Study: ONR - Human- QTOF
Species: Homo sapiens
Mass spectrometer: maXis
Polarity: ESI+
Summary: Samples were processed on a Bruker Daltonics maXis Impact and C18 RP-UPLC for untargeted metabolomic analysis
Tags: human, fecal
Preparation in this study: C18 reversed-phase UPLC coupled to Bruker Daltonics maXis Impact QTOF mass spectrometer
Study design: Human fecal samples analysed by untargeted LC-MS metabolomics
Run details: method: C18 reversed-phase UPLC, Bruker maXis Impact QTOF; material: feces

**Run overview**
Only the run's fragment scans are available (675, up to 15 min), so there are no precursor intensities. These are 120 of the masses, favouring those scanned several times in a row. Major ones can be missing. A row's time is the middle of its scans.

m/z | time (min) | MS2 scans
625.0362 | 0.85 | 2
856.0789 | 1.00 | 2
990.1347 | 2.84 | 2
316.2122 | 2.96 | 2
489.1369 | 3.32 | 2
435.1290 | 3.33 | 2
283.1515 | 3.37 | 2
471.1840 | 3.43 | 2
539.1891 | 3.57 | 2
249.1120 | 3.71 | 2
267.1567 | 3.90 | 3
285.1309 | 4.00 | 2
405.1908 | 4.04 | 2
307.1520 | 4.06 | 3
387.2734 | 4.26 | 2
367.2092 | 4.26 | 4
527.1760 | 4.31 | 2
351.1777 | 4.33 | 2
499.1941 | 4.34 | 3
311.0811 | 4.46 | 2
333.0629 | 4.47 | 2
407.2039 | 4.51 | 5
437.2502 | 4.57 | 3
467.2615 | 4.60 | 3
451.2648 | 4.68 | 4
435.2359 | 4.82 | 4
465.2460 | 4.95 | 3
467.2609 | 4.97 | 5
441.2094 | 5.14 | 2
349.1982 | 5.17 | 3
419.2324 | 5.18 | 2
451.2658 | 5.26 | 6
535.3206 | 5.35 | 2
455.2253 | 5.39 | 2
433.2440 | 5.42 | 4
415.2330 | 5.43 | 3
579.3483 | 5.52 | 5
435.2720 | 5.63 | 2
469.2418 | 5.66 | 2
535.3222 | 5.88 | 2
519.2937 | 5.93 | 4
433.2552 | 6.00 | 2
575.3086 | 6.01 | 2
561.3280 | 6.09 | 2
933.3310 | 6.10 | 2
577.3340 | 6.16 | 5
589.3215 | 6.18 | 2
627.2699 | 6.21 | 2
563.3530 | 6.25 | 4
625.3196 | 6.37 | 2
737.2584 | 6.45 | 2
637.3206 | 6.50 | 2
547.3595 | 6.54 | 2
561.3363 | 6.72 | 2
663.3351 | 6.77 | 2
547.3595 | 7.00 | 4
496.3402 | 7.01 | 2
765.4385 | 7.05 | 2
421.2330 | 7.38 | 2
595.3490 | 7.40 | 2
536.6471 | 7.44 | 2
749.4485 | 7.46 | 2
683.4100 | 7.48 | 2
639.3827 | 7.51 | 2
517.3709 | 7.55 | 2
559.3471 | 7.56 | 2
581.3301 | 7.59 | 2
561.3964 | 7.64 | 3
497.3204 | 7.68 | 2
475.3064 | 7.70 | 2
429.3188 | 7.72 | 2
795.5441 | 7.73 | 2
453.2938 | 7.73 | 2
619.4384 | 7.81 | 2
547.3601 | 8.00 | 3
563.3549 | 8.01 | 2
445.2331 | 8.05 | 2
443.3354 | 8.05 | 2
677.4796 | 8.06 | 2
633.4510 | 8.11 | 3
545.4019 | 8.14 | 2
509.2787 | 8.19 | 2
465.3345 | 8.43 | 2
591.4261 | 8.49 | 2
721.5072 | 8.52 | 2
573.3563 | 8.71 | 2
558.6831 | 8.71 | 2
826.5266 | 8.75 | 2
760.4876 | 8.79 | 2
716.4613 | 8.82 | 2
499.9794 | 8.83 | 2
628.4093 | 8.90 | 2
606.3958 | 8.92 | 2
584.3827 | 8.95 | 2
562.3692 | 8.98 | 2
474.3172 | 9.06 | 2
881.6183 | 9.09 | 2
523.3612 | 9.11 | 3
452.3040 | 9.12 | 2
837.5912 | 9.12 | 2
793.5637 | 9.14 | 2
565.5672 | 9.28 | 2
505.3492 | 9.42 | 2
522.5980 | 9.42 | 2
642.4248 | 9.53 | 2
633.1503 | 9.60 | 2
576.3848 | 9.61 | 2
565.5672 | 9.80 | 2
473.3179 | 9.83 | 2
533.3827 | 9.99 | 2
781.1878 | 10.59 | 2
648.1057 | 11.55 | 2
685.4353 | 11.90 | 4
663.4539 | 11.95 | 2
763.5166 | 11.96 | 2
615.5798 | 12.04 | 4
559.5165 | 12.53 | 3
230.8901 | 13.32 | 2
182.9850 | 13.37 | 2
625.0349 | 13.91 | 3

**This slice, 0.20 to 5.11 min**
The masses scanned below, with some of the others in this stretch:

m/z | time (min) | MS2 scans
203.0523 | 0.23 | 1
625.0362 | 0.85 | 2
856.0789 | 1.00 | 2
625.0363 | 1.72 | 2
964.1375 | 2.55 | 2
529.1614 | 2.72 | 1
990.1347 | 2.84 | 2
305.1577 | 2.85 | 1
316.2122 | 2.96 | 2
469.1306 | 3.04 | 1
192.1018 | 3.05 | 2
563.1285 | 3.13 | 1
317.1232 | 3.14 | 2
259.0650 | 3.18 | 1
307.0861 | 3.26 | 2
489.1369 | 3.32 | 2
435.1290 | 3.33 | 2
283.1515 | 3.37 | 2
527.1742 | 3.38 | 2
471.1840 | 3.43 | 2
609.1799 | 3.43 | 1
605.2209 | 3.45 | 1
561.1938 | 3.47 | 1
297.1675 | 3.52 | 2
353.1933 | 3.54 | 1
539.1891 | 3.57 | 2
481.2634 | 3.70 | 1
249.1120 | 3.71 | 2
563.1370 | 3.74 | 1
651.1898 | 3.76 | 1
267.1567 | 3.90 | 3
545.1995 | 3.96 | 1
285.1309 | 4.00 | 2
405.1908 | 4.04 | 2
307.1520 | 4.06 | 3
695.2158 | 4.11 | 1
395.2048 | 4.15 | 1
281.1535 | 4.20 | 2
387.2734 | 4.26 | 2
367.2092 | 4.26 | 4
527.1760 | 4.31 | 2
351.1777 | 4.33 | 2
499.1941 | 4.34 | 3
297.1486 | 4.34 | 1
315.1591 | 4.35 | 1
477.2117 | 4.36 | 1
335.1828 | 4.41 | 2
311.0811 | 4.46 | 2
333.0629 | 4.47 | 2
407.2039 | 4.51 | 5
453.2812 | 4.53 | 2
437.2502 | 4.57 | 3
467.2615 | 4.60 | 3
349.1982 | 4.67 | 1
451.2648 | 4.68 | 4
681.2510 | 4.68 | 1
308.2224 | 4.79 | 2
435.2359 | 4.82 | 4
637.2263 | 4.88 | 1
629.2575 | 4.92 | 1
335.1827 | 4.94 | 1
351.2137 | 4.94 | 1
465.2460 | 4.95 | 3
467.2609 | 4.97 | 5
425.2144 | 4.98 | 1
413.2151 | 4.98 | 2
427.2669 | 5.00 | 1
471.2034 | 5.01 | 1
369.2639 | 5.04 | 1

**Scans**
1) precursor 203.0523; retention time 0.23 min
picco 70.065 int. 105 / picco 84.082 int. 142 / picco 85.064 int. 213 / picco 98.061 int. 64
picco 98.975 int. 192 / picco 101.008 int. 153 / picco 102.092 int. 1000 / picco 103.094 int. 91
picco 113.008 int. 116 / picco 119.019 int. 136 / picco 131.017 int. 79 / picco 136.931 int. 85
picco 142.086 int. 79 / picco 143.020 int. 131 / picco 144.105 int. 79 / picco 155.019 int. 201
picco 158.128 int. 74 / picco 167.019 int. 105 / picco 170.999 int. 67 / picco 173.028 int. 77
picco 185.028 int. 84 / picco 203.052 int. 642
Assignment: No confident formula. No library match.

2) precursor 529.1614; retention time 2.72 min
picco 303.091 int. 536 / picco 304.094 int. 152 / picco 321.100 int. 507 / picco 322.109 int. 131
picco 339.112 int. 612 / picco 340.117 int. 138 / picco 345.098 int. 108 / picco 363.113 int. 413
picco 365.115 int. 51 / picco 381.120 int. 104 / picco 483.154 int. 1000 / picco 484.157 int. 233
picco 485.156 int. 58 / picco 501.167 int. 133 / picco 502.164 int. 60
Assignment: Neutral losses: CO to 501.167, CH2O2 to 483.154. Candidate ion formulas, none certain: C29H25N2O8+, score 0.49. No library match.

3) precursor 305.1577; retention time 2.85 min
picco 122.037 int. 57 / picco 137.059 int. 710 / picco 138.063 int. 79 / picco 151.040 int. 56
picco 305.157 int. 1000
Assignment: Tentatively Hexaethylene glycol, OCCOCCOCCOCCOCCOCCO (C12H26O7, [M+Na]+). This ion alone may not settle the call.
Peaks: 137.059 = C8H9O2+; 305.157 = C12H26NaO7+ precursor

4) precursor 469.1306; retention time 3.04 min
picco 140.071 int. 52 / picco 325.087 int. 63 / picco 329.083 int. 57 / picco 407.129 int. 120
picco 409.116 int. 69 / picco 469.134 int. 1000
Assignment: [M+Na]+ of C19H26O12; a weak lead is COc1cc(OC2OC(COC(=O)CC(C)(O)CC(=O)O)C(O)C(O)C2O)ccc1O or something close to it. Likely class: Saccharolipids.
Peaks: 325.087 = C13H18NaO8+ (loss of C6H8O4); 329.083 = C12H18NaO9+ (loss of C7H8O3); 407.129 = C18H24NaO9+ (loss of CH2O3); 469.134 = C19H26NaO12+ precursor

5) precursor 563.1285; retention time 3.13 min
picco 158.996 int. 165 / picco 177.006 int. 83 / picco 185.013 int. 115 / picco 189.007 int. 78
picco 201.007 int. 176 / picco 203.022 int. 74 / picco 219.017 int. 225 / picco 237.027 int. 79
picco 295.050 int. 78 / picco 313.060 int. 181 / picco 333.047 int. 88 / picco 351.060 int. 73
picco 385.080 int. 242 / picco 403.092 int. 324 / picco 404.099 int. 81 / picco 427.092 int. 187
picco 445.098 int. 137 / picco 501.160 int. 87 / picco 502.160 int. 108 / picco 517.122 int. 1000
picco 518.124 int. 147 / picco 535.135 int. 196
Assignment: Neutral losses: CO to 535.135, CH2O2 to 517.122. No confident formula. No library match.

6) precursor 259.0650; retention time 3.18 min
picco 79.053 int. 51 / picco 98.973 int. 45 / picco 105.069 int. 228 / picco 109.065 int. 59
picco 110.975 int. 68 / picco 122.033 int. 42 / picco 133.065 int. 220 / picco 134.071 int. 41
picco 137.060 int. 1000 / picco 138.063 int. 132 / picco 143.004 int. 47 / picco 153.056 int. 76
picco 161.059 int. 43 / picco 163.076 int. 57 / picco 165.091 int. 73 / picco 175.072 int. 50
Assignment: By mass alone: 109.065 C7H9O+. Candidate ion formulas, none certain: C10H13FN2O3P+, score 0.11. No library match.

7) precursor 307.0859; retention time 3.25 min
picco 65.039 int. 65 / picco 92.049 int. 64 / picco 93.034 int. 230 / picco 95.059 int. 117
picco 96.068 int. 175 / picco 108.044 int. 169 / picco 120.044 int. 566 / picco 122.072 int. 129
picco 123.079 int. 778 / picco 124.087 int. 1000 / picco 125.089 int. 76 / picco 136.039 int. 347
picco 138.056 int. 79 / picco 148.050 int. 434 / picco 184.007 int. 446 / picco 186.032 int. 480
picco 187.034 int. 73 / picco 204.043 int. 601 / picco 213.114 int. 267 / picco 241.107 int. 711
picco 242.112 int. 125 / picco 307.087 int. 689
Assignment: [M+H]+ of C13H14N4O3S, probably Cc1cc(C)nc(NS(=O)(=O)c2ccc(NC=O)cc2)n1. Likely class: Benzene and substituted derivatives.
Ranked candidates for C13H14N4O3S [M+H]+: Cc1cc(C)nc(NS(=O)(=O)c2ccc(NC=O)cc2)n1 (72%); other (28%)
Peaks: 65.039 = C5H5+; 92.049 = C6H6N+; 93.034 = C6H5O+; 95.059 = C5H7N2+; 108.044 = C6H6NO+ (loss of C7H9N3O2S); 120.044 = C7H6NO+ (loss of C6H9N3O2S); 122.072 = C6H8N3+ (loss of C7H7NO3S); 123.079 = C6H9N3+•; 124.087 = C6H10N3+ (loss of C7H5NO3S); 136.039 = C7H6NO2+ (loss of C6H9N3OS); 138.056 = C7H8NO2+ (loss of C6H7N3OS); 148.050 = C7H6N3O+ (loss of C6H9NO2S); 184.007 = C7H6NO3S+ (loss of C6H9N3); 186.032 = C6H8N3O2S+ (loss of C7H7NO); 204.043 = C6H10N3O3S+ (loss of C7H5N); 213.114 = C12H13N4+ (loss of CH2O3S); 241.107 = C13H13N4O+ (loss of H2O2S); 307.087 = C13H15N4O3S+ precursor

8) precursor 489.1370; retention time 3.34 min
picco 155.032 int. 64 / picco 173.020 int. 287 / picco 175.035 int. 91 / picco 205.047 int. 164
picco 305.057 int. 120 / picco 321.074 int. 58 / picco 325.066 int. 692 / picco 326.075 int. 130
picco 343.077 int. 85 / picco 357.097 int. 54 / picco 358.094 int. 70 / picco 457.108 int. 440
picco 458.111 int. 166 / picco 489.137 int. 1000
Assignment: C22H26NaO11+; most likely C22H26O11 as [M+Na]+. No structure assigned.
Peaks: 155.032 = C5H8NaO4+; 173.020 = C8H6NaO3+; 175.035 = C8H8NaO3+; 205.047 = C9H10NaO4+; 325.066 = C16H14NaO6+ (loss of C6H12O5); 326.075 = C16H15NaO6+•; 343.077 = C16H16NaO7+ (loss of C6H10O4); 357.097 = C19H17O7+; 457.108 = C21H22NaO10+ (loss of CH4O); 489.137 = C22H26NaO11+ precursor

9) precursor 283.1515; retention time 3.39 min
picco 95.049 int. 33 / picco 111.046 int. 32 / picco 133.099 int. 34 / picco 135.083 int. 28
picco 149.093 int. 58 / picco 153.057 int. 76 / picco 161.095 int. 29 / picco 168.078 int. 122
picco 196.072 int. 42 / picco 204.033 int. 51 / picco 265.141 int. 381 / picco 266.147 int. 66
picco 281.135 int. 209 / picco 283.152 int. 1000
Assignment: Ion formula probably C13H24NaO5+.

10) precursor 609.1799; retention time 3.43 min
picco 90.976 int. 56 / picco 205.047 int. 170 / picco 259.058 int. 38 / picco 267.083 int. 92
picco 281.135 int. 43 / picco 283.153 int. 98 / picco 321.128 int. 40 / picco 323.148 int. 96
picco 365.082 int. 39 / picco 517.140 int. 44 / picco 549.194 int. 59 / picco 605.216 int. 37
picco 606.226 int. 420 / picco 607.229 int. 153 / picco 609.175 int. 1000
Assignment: C26H34NaO15+; most likely C26H34O15 as [M+Na]+. No structure assigned.

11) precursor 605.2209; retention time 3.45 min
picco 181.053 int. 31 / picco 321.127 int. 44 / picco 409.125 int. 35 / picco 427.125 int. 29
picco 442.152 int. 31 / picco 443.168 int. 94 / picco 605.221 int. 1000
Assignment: C28H38NaO13+; most likely C28H38O13 as [M+Na]+. No structure assigned. This scan alone may not settle the call.
Ranked candidates for C28H38O13 [M+Na]+: COc1cc(C2c3cc(OC)c(OC4OC(CO)C(O)C(O)C4O)c(OC)c3CC(CO)C2CO)cc(OC)c1O (15%); 5,5'-Dimethoxylariciresinol 4-O-glucoside, COc1cc(CC2COC(c3cc(OC)c(OC4OC(CO)C(O)C(O)C4O)c(OC)c3)C2CO)cc(OC)c1O (5%); other (80%)
Peaks: 321.127 = C24H17O+; 409.125 = C21H22NaO7+ (loss of C7H16O6); 427.125 = C19H23O11+ (loss of C9H15NaO2); 605.221 = C28H38NaO13+ precursor

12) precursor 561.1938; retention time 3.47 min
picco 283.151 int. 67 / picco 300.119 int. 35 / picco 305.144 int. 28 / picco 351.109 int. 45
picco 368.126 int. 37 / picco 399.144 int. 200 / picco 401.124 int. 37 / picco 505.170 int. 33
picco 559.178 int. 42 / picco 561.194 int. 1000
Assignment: Ion formula probably C26H34NaO12+.
Ranked candidates for C26H34O12 [M+Na]+: Diosbulbinoside F, COC(=O)C1CC(O)CC2C1=C(OC1OC(CO)C(O)C(O)C1O)CC1C(=O)OC(c3ccoc3)CC12C (16%); other (84%)
Peaks: 283.151 = C13H24NaO5+; 351.109 = C17H19O8+; 401.124 = C21H21O8+; 561.194 = C26H34NaO12+ precursor

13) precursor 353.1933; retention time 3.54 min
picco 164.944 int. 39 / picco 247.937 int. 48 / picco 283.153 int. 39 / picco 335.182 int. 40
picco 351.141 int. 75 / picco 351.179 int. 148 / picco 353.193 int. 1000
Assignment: Ion formula probably C17H30NaO6+.

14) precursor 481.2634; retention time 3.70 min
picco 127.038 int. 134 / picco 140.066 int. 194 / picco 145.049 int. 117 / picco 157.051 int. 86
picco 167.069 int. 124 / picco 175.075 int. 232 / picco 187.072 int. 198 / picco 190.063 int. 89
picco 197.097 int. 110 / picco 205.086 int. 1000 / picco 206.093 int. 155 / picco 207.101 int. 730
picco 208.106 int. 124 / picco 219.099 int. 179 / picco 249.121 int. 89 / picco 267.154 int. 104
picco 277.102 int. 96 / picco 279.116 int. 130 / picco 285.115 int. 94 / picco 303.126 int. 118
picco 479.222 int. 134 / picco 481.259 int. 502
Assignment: [M+Na]+ of C20H42O11, probably decaethylene glycol, OCCOCCOCCOCCOCCOCCOCCOCCOCCOCCO. This ion alone may not settle the call.
Peaks: 127.038 = C6H7O3+; 145.049 = C6H9O4+; 167.069 = C9H11O3+; 175.075 = C11H11O2+; 197.097 = C14H13O+; 205.086 = C12H13O3+; 206.093 = C12H14O3+•; 207.101 = C12H15O3+; 303.126 = C10H23O10+ (loss of C10H19NaO); 481.259 = C20H42NaO11+ precursor

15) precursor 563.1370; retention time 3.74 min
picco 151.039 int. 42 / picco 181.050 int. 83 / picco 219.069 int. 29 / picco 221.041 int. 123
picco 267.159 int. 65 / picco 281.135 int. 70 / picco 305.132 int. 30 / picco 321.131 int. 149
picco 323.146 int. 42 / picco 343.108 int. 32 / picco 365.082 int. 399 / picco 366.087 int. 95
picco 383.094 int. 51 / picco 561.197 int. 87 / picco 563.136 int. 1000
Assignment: [M+Na]+ of C24H28O14; a weak lead is COc1cc(C(=O)OCC2OC(Oc3c(OC)cc(C(=O)O)cc3OC)C(O)C(O)C2O)cc(OC)c1O or something close to it. Likely class: Tannins.
Ranked candidates for C24H28O14 [M+Na]+: COc1cc(C(=O)OCC2OC(Oc3c(OC)cc(C(=O)O)cc3OC)C(O)C(O)C2O)cc(OC)c1O (34%); COc1cc(C(=O)OCC2OC(OC(=O)c3cc(OC)c(O)c(OC)c3)C(O)C(O)C2O)cc(OC)c1O (14%); other (52%)
Peaks: 151.039 = C8H7O3+; 181.050 = C9H9O4+; 221.041 = C9H10NaO5+; 267.159 = C15H23O4+; 281.135 = C13H22NaO5+; 365.082 = C15H18NaO9+ (loss of C9H10O5); 563.136 = C24H28NaO14+ precursor

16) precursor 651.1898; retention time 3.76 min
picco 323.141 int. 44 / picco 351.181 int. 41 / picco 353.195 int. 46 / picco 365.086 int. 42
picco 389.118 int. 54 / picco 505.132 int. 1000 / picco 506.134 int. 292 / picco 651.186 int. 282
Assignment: C28H36NaO16+; most likely C28H36O16 as [M+Na]+. No structure assigned. Likely class: Tannins.
Ranked candidates for C28H36O16 [M+Na]+: COc1cc(OC2OC(COC(=O)c3cc(OC)c(OC4OC(C)C(O)C(O)C4O)c(OC)c3)C(O)C(O)C2O)ccc1O (8%); COc1cc(OC2OC(COC(=O)c3cc(OC)c(O)c(OC)c3)C(O)C(O)C2O)ccc1OC1OC(C)C(O)C(O)C1O (in silico) (5%); COc1cc(O)ccc1OC1OC(COC(=O)c2cc(OC)c(OC3OC(C)C(O)C(O)C3O)c(OC)c2)C(O)C(O)C1O (in silico) (4%); other (83%)
Peaks: 351.181 = C19H27O6+; 389.118 = C18H22NaO8+; 651.186 = C28H36NaO16+ precursor

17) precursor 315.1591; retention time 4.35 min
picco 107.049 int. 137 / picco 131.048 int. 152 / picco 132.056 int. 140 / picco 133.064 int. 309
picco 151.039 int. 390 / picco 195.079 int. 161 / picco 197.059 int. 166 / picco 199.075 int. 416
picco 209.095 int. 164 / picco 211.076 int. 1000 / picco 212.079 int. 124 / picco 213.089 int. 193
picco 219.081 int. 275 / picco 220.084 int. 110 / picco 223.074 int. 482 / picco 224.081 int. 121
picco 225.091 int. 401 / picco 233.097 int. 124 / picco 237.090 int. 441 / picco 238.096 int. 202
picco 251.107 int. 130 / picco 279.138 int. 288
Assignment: Composition C19H23O4+; not identified further.
Peaks: 107.049 = C7H7O+; 131.048 = C9H7O+ (loss of C10H16O3); 132.056 = C9H8O+•; 133.064 = C9H9O+ (loss of C10H14O3); 151.039 = C8H7O3+ (loss of C11H16O); 195.079 = C14H11O+ (loss of C5H12O3); 197.059 = C13H9O2+ (loss of C6H14O2); 199.075 = C13H11O2+ (loss of C6H12O2); 209.095 = C15H13O+ (loss of C4H10O3); 211.076 = C14H11O2+ (loss of C5H12O2); 213.089 = C14H13O2+ (loss of C5H10O2); 219.081 = C16H11O+; 224.081 = C15H12O2+•; 225.091 = C15H13O2+ (loss of C4H10O2); 233.097 = C17H13O+; 237.090 = C16H13O2+; 251.107 = C17H15O2+; 279.138 = C19H19O2+ (loss of 2 H2O)

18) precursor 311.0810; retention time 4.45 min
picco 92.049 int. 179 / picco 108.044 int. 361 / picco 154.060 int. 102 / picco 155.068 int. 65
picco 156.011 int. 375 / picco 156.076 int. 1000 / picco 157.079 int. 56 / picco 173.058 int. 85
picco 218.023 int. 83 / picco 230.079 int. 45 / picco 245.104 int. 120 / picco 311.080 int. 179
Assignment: Composition C12H15N4O4S+; not identified further. Likely class: Benzene and substituted derivatives.
Peaks: 92.049 = C6H6N+; 108.044 = C6H6NO+; 154.060 = C6H8N3O2+ (loss of C6H7NO2S); 156.011 = C6H6NO2S+ (loss of C6H9N3O2); 156.076 = C6H10N3O2+ (loss of C6H5NO2S); 218.023 = C6H8N3O4S+ (loss of C6H7N); 245.104 = C12H13N4O2+ (loss of H2O2S); 311.080 = C12H15N4O4S+ precursor

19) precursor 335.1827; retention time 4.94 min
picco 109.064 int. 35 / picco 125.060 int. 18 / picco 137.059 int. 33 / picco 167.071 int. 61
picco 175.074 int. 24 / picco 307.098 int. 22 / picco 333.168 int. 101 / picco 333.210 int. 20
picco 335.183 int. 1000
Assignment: Ion formula probably C17H28NaO5+.
Ranked candidates for C17H28O5 [M+Na]+: CC(=O)CCC(C)CCCOC(=O)C1CCCCC1C(=O)O (20%); other (80%)
Peaks: 109.064 = C7H9O+; 125.060 = C7H9O2+; 137.059 = C8H9O2+ (loss of C9H19NaO3); 167.071 = C9H11O3+ (loss of C8H17NaO2); 335.183 = C17H28NaO5+ precursor

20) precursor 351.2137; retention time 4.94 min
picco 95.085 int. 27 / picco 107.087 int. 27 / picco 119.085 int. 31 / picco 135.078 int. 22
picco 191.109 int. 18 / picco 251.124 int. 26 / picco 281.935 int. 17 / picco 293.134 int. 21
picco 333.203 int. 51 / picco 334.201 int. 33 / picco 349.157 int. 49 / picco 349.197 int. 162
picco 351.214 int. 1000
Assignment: Ion formula probably C18H32NaO5+.

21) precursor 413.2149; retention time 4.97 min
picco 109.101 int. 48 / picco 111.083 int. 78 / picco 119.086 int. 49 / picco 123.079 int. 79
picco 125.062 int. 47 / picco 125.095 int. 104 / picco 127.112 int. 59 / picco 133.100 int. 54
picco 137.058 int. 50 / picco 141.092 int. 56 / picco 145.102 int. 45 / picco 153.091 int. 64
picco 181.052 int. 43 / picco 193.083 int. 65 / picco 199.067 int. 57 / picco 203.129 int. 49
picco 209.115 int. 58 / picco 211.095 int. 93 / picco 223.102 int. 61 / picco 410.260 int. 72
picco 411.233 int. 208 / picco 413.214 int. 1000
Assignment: By mass alone: 141.092 C8H13O2+, 119.086 C9H11+, 109.101 C8H13+. No confident formula. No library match.

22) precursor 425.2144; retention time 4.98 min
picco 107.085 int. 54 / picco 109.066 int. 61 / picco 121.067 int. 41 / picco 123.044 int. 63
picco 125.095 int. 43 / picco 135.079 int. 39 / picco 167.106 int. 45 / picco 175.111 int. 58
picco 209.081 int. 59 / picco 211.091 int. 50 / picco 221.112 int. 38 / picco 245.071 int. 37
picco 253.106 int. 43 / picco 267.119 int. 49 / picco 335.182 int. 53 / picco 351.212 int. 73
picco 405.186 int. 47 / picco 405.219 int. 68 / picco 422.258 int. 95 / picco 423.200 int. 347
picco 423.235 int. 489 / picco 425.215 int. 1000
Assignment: Neutral losses: C2H2O3 to 351.212. By mass alone: 107.085 C8H11+. No confident formula. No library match.

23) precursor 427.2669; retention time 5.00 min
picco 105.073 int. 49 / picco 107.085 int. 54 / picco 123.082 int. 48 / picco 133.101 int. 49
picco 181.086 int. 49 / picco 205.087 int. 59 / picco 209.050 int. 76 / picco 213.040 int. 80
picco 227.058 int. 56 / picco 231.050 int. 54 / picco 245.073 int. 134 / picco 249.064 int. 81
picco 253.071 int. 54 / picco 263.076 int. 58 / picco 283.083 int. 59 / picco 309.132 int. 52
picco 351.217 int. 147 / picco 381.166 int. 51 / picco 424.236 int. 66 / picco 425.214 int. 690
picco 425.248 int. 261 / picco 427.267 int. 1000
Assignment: By mass alone: 133.101 C10H13+, 107.085 C8H11+. No confident formula. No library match.

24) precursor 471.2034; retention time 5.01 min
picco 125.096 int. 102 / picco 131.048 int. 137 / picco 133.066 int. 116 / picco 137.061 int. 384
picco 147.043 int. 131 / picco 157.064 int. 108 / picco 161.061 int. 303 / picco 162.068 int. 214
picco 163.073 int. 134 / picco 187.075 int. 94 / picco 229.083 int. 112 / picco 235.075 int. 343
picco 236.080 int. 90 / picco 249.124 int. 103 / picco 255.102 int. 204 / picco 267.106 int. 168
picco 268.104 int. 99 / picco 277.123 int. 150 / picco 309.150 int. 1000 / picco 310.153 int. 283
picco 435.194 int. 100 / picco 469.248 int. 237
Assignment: Ion formula probably C26H31O8+.
Peaks: 125.096 = C8H13O+; 131.048 = C9H7O+; 147.043 = C9H7O2+; 157.064 = C11H9O+; 162.068 = C10H10O2+•; 187.075 = C12H11O2+; 235.075 = C16H11O2+; 255.102 = C16H15O3+; 267.106 = C10H19O8+; 277.123 = C19H17O2+ (loss of C7H14O6); 309.150 = C20H21O3+ (loss of C6H10O5)

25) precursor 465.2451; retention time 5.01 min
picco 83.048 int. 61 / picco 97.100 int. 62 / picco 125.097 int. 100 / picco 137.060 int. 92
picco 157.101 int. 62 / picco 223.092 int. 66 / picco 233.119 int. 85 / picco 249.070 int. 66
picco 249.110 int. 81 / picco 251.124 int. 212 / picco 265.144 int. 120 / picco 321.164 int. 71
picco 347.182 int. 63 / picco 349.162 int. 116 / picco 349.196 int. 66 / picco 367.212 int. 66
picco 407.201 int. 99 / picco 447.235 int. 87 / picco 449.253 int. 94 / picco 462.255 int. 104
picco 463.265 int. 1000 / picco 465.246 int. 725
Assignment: By mass alone: 157.101 C12H13+, 125.097 C8H13O+, 97.100 C7H13+. No confident formula. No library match.

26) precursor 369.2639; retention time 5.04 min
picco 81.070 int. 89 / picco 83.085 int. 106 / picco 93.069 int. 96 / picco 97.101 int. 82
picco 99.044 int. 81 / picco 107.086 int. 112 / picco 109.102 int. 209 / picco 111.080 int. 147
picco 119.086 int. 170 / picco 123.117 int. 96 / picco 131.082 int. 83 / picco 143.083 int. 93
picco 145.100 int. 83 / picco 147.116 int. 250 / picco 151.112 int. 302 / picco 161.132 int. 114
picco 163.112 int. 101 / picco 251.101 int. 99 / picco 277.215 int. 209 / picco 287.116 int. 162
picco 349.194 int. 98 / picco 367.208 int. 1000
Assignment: C21H37O5+; most likely C21H36O5 as [M+H]+. No structure assigned.
Peaks: 81.070 = C6H9+; 83.085 = C6H11+; 93.069 = C7H9+; 97.101 = C7H13+; 99.044 = C5H7O2+; 107.086 = C8H11+; 109.102 = C8H13+; 111.080 = C7H11O+; 119.086 = C9H11+; 123.117 = C9H15+; 145.100 = C11H13+; 147.116 = C11H15+; 151.112 = C10H15O+; 161.132 = C12H17+; 163.112 = C11H15O+; 277.215 = C18H29O2+ (loss of C3H8O3)

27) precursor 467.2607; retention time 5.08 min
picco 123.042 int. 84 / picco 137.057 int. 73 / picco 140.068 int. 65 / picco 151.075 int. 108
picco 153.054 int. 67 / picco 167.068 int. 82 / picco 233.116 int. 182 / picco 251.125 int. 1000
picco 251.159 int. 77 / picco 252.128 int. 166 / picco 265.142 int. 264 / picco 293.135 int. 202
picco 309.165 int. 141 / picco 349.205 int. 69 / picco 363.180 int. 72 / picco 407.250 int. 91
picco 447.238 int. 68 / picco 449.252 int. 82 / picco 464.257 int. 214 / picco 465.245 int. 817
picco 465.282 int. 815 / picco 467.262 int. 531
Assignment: C23H40NaO8+; most likely C23H40O8 as [M+Na]+. No structure assigned.

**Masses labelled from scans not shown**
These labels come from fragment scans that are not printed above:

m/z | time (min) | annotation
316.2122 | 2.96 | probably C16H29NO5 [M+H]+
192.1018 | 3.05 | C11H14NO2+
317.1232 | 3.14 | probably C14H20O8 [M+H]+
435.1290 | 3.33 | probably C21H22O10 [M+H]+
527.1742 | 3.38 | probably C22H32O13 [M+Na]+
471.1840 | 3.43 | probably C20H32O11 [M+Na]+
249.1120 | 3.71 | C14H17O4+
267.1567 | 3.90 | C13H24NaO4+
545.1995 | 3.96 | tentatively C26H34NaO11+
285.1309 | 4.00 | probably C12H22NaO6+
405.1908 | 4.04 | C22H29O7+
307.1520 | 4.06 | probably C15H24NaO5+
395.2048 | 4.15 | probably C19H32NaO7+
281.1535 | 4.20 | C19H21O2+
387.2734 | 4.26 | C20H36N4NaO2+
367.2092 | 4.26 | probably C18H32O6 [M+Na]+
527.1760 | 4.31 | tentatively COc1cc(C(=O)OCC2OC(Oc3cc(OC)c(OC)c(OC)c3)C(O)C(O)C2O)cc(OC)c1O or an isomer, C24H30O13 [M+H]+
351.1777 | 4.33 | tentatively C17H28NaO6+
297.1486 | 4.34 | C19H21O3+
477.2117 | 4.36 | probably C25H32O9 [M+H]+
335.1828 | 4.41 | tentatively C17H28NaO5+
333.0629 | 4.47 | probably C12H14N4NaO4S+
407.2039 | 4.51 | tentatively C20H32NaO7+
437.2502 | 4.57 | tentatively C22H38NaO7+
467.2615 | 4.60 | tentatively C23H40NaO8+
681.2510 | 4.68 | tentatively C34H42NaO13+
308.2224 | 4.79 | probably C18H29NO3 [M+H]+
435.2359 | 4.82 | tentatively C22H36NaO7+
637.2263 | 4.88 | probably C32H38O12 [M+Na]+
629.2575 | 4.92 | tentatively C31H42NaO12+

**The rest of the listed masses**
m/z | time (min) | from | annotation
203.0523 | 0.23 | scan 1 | unlabelled
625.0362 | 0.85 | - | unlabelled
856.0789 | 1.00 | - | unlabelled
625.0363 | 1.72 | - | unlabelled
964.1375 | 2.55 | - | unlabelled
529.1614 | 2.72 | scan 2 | unlabelled
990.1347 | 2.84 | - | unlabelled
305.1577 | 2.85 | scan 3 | tentatively Hexaethylene glycol, C12H26O7 [M+Na]+, usually a lab contaminant
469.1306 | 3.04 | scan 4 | tentatively COc1cc(OC2OC(COC(=O)CC(C)(O)CC(=O)O)C(O)C(O)C2O)ccc1O or an isomer, C19H26O12 [M+Na]+
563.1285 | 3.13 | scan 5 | unlabelled
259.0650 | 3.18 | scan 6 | unlabelled
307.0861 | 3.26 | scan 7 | likely Cc1cc(C)nc(NS(=O)(=O)c2ccc(NC=O)cc2)n1, C13H14N4O3S [M+H]+
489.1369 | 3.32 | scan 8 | probably C22H26O11 [M+Na]+
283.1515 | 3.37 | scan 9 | tentatively C13H24NaO5+
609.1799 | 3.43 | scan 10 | probably C26H34O15 [M+Na]+
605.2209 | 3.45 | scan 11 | probably C28H38O13 [M+Na]+
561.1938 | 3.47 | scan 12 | tentatively C26H34NaO12+
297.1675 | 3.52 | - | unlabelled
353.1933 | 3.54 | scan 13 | tentatively C17H30NaO6+
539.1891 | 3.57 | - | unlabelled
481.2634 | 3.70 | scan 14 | likely decaethylene glycol, C20H42O11 [M+Na]+, usually a lab contaminant
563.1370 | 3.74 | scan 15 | tentatively COc1cc(C(=O)OCC2OC(Oc3c(OC)cc(C(=O)O)cc3OC)C(O)C(O)C2O)cc(OC)c1O or an isomer, C24H28O14 [M+Na]+
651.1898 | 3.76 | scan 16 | probably C28H36O16 [M+Na]+
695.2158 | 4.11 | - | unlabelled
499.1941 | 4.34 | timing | probably [M+Na]+ of the molecule that gives 477.2117 (C25H32O9)
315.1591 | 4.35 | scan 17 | C19H23O4+
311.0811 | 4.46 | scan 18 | C12H15N4O4S+
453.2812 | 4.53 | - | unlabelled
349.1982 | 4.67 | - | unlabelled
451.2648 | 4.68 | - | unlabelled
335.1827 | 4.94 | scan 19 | tentatively C17H28NaO5+
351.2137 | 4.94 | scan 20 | tentatively C18H32NaO5+
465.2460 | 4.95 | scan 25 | unlabelled
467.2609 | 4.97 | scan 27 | probably C23H40O8 [M+Na]+
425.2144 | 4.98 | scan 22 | unlabelled
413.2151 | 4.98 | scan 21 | unlabelled
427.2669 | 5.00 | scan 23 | unlabelled
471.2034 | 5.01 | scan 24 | tentatively C26H31O8+
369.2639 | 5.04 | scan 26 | probably C21H36O5 [M+H]+

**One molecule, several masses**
- At 4.36 min, 2 masses probably come from one molecule, C25H32O9: 477.2117 [M+H]+ and 499.1941 [M+Na]+.